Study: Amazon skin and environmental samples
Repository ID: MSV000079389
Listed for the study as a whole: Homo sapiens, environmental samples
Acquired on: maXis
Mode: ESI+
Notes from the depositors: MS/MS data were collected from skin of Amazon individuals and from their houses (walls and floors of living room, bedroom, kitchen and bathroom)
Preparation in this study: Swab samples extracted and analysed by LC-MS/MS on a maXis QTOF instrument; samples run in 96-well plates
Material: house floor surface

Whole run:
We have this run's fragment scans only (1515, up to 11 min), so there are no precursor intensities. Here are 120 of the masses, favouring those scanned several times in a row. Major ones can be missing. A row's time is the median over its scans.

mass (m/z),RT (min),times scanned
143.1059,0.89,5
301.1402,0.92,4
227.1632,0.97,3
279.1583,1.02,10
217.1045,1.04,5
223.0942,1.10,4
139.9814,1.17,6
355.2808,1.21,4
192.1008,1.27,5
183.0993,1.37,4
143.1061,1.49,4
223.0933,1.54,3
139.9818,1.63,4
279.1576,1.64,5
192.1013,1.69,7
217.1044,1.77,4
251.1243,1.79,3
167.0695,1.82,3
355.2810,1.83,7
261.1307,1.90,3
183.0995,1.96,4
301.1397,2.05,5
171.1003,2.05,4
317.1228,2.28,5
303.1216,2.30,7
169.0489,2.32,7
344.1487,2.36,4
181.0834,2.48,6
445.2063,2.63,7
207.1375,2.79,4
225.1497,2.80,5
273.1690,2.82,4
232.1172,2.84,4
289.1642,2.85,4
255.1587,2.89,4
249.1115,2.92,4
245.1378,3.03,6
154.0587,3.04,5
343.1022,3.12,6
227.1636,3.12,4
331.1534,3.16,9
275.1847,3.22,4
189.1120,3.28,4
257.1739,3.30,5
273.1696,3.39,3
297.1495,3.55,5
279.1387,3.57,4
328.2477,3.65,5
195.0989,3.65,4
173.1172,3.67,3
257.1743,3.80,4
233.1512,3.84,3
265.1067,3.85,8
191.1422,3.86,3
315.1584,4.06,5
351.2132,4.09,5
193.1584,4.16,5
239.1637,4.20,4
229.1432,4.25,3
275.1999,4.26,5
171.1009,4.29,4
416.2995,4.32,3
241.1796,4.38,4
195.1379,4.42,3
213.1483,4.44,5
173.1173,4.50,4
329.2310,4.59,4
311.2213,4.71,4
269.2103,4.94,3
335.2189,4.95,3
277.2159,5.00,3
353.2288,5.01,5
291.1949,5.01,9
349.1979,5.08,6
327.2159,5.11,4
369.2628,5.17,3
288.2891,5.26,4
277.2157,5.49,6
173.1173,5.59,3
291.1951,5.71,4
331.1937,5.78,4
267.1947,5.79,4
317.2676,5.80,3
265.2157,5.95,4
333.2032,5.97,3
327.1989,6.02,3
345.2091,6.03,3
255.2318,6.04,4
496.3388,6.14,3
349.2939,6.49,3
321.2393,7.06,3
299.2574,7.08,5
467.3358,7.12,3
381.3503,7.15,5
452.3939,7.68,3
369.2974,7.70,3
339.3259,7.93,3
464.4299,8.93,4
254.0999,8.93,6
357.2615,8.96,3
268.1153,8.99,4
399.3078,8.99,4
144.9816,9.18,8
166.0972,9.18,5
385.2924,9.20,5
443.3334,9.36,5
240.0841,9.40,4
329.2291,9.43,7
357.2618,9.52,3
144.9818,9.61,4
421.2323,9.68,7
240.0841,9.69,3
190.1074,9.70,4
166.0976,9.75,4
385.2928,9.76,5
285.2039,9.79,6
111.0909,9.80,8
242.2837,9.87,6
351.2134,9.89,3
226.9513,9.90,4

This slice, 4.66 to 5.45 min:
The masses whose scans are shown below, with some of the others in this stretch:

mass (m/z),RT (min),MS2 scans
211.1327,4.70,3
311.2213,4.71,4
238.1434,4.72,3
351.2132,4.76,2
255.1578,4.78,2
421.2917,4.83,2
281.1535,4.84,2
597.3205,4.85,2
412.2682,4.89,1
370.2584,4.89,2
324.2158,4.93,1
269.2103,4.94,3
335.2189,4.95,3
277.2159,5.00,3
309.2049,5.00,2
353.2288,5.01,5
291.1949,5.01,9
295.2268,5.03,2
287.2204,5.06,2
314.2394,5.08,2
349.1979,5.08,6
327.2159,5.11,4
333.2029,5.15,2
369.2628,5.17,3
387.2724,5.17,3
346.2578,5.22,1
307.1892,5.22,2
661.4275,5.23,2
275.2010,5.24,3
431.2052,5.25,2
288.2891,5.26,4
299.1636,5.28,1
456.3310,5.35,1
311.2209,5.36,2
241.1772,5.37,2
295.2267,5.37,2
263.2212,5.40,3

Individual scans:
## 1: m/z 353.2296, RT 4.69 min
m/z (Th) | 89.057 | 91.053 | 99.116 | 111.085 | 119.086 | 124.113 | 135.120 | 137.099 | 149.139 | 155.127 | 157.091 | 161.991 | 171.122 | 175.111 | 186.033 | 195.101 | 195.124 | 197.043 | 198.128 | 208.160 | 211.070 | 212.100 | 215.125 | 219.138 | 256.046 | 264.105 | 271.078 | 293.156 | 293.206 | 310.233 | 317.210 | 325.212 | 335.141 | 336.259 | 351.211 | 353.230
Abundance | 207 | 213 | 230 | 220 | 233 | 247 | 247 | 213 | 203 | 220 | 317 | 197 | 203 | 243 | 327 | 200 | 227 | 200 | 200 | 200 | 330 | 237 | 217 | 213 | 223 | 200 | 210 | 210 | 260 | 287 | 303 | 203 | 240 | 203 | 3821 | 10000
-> Ion formula probably C18H34NaO5+. Another ion of the same compound would help confirm this.

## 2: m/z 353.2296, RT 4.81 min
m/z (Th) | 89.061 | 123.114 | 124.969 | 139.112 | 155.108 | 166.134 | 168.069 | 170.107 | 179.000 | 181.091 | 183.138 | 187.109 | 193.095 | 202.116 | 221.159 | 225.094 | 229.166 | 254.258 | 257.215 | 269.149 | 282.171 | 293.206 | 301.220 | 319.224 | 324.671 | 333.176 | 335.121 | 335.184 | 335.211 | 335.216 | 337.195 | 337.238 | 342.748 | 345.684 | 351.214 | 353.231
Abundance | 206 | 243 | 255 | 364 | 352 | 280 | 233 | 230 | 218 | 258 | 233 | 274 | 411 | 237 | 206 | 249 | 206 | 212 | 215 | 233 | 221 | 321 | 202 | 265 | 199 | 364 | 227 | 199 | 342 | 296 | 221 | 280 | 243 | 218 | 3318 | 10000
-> Ion formula probably C18H34NaO5+. Another ion of the same compound would help confirm this.

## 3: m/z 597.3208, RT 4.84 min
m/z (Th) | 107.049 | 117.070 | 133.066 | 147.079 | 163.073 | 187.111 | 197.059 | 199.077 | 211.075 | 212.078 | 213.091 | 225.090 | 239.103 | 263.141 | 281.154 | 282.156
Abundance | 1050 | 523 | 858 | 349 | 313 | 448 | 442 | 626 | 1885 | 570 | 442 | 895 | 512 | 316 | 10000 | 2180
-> Ion formula C38H45O6+; adduct and structure open.
Peak formulas, by exact mass:
107.049 C7H7O+
117.070 C9H9+
133.066 C9H9O+
187.111 C13H15O+
197.059 C13H9O2+
211.075 C14H11O2+
213.091 C14H13O2+
225.090 C15H13O2+
281.154 C19H21O2+

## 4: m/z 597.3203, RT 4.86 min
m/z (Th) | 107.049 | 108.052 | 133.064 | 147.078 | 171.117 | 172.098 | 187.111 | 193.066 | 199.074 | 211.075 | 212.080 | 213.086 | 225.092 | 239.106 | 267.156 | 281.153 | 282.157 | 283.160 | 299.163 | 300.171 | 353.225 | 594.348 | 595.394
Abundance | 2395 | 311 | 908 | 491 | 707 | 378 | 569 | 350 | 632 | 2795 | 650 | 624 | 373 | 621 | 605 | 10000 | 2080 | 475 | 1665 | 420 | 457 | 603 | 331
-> Ion formula C38H45O6+; adduct and structure open.
Peak formulas, by exact mass:
107.049 C7H7O+
133.064 C9H9O+
171.117 C13H15+
187.111 C13H15O+
211.075 C14H11O2+
239.106 C16H15O2+
281.153 C19H21O2+
299.163 C19H23O3+
353.225 C27H29+

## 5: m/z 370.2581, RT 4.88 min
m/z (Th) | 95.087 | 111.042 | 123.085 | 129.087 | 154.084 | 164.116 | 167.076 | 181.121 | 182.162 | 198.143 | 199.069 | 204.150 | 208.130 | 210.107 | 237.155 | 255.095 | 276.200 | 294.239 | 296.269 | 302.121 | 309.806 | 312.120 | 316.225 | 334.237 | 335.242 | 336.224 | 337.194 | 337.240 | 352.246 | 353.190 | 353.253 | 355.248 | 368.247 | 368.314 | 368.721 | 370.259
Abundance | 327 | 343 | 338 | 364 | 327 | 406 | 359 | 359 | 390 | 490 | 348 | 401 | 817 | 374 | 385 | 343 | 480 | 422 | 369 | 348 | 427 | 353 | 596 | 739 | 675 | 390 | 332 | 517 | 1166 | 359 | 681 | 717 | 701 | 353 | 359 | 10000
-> Ion formula probably C20H36NO5+. A better scan would help confirm this.

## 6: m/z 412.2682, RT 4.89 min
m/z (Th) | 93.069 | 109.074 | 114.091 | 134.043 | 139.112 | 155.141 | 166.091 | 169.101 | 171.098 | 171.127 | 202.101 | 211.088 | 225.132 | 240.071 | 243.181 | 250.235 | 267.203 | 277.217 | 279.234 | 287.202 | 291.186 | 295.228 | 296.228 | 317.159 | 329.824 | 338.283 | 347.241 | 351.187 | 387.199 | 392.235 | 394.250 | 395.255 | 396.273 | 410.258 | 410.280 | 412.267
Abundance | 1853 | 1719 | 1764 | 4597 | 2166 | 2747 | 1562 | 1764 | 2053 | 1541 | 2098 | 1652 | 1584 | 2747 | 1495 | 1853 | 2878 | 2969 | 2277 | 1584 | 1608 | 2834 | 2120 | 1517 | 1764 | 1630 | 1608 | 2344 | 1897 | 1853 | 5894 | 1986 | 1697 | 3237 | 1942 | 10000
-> Small ions: 169.101 C13H13+, 93.069 C7H9+.

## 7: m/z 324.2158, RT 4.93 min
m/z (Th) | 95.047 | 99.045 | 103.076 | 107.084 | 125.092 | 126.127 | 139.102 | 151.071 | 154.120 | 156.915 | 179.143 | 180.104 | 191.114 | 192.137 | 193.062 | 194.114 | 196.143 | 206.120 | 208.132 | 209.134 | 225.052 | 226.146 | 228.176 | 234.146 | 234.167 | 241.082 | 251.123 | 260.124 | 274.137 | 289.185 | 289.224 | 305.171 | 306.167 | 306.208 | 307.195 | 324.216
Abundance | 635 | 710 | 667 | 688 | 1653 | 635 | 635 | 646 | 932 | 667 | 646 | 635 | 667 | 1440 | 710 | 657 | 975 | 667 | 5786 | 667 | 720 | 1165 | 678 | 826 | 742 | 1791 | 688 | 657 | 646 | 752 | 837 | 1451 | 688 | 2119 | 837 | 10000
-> Small ions: 126.127 C8H16N+, 99.045 C5H7O2+.

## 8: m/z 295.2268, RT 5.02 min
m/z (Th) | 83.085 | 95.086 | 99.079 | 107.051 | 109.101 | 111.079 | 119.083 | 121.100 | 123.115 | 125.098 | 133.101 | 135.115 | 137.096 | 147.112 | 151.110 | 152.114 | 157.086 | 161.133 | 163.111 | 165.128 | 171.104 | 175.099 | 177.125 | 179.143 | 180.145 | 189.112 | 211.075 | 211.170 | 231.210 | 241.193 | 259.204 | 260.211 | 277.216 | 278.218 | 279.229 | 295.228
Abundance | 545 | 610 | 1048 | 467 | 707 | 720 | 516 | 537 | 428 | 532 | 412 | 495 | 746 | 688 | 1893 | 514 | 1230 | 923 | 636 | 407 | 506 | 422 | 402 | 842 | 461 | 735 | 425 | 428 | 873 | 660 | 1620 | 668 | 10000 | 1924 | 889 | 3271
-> Ion formula C18H31O3+; adduct and structure open.
Peak formulas, by exact mass:
83.085 C6H11+
95.086 C7H11+
99.079 C6H11O+
109.101 C8H13+
121.100 C9H13+
133.101 C10H13+
137.096 C9H13O+
157.086 C8H13O3+
161.133 C12H17+
163.111 C11H15O+
165.128 C11H17O+
179.143 C12H19O+
211.170 C13H23O2+ (C5H8O lost)
231.210 C17H27+ (CH2O2 + H2O lost)
277.216 C18H29O2+ (H2O lost)
295.228 C18H31O3+ precursor

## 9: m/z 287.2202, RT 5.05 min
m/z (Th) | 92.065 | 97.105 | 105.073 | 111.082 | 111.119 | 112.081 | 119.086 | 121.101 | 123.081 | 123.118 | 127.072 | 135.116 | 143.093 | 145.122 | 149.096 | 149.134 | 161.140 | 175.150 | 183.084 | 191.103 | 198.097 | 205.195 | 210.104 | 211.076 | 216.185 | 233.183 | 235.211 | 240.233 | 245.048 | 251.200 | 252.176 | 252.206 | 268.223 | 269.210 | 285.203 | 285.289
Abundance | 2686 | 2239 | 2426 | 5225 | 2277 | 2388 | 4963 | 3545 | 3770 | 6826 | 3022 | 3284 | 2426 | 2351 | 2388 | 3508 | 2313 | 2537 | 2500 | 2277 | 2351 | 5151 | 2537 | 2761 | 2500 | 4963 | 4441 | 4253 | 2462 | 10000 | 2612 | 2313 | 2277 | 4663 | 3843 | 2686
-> Neutral losses: H2O to 269.210, 2 H2O to 251.200. Small ions: 161.140 C6H17N4O+.

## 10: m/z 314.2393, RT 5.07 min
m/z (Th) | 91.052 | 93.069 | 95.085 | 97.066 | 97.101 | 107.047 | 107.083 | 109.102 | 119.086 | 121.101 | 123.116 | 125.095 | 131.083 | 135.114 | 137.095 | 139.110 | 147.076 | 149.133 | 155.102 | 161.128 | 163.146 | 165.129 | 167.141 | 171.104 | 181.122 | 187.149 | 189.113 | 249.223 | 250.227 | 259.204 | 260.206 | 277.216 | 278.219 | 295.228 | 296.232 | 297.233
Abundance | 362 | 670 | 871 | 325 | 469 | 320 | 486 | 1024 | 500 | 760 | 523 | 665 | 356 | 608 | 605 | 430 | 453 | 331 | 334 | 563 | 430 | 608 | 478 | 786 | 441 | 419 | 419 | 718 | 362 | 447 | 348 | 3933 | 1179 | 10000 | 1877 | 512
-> Small ions: 109.102 C8H13+, 95.085 C7H11+.

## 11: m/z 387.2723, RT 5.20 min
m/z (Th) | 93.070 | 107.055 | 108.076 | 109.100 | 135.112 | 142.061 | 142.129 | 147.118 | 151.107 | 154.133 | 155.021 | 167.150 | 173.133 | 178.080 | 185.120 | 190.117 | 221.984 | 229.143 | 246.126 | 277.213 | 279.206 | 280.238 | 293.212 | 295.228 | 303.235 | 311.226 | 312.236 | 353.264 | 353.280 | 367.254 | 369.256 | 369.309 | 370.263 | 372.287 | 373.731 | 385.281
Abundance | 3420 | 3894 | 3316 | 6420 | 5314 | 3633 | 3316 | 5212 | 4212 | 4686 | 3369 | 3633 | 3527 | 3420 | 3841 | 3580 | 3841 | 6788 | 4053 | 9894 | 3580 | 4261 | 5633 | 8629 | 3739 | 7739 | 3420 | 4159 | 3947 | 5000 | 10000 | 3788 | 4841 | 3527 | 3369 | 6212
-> Ion formula probably C21H39O6+. A better scan would help confirm this. Some main peaks are unassigned, so the spectrum may be mixed.

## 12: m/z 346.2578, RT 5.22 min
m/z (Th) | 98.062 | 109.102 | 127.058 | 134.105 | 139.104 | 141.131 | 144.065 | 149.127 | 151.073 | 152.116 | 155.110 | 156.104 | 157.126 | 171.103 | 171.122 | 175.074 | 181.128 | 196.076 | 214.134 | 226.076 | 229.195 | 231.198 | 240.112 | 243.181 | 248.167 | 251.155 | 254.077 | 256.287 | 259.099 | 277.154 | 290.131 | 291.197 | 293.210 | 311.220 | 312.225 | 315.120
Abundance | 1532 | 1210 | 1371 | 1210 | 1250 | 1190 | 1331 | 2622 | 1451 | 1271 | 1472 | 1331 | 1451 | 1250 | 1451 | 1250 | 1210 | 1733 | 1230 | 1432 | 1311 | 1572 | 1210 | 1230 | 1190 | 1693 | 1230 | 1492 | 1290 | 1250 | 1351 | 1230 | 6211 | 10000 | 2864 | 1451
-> Neutral losses: H2O + NH3 to 311.220. Small ions: 144.065 C6H10NO3+, 109.102 C8H13+. Candidate ion formulas, none certain: C18H36NO5+, score 0.12.

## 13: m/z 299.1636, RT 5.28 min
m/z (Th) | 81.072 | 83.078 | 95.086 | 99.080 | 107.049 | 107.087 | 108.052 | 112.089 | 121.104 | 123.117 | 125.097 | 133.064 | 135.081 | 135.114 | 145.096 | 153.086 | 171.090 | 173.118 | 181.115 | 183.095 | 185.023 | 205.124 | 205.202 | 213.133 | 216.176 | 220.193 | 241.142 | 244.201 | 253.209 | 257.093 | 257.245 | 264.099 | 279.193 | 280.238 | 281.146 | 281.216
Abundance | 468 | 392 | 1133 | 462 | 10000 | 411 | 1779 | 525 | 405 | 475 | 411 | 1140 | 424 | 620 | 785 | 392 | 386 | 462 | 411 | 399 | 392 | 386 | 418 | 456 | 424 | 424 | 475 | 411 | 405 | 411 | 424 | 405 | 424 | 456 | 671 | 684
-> Ion formula C19H23O3+; adduct and structure open.
Peak formulas, by exact mass:
95.086 C7H11+
99.080 C6H11O+
107.049 C7H7O+
123.117 C9H15+
133.064 C9H9O+
135.081 C9H11O+
173.118 C9H17O3+

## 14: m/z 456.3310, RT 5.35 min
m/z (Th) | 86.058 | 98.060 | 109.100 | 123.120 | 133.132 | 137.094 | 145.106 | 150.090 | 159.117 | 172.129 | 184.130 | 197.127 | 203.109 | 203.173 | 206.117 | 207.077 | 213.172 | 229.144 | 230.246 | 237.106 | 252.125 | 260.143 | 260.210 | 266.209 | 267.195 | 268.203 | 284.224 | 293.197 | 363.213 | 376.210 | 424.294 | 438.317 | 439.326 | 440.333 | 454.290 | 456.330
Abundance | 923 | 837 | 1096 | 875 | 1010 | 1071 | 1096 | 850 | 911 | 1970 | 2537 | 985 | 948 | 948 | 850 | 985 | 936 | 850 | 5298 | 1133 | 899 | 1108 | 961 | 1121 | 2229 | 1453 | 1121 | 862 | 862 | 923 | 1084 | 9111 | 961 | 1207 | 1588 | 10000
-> Small ions: 159.117 C12H15+.

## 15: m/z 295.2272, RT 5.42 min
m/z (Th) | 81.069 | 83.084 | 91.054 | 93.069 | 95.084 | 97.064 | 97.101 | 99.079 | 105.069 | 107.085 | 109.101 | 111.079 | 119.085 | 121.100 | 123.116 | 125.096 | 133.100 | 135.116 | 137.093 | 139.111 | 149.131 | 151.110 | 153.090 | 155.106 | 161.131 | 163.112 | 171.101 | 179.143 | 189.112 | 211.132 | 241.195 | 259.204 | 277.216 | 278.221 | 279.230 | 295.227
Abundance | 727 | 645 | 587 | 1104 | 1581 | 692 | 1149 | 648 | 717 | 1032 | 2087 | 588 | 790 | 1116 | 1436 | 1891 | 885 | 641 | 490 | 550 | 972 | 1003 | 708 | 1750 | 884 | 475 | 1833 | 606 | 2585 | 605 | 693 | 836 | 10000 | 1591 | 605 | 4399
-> Ion formula C18H31O3+; adduct and structure open.
Peak formulas, by exact mass:
81.069 C6H9+
91.054 C7H7+
93.069 C7H9+
97.064 C6H9O+
97.101 C7H13+
105.069 C8H9+
107.085 C8H11+
109.101 C8H13+
119.085 C9H11+
121.100 C9H13+
123.116 C9H15+
125.096 C8H13O+
139.111 C9H15O+
153.090 C9H13O2+
155.106 C9H15O2+
163.112 C11H15O+
171.101 C9H15O3+
179.143 C12H19O+
211.132 C12H19O3+ (C6H12 lost)
241.195 C18H25+ (3 H2O lost)
277.216 C18H29O2+ (H2O lost)
295.227 C18H31O3+ precursor

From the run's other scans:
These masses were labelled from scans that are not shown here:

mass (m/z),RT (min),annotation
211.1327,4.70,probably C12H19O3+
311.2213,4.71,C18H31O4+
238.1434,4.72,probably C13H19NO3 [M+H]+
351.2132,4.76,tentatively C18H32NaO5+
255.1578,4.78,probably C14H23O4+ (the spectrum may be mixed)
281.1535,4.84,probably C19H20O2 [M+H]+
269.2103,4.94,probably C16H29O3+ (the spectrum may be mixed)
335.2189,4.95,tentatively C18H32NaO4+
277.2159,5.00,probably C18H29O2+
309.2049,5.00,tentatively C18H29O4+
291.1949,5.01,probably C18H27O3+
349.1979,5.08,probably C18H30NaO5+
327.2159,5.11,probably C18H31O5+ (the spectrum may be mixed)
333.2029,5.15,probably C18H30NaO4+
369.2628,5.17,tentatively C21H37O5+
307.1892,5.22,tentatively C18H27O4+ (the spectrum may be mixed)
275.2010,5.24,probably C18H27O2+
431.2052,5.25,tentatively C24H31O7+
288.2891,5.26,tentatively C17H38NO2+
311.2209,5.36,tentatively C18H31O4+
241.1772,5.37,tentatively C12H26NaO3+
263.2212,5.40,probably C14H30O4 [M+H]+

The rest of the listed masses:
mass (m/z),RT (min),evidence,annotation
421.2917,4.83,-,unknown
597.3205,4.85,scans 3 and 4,C38H45O6+
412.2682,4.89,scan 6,unknown
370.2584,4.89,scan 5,tentatively C20H36NO5+
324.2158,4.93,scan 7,unknown
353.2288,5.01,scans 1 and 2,tentatively C18H34NaO5+
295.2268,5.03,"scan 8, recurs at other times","C18H31O3+ (perhaps background, or a peak's tail)"
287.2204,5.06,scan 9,unknown
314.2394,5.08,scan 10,unknown
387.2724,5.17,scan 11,tentatively C21H39O6+ (the spectrum may be mixed)
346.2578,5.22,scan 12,unknown
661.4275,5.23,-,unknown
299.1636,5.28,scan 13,C19H23O3+
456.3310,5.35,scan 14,unknown
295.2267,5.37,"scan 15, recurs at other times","C18H31O3+ (perhaps background, or a peak's tail)"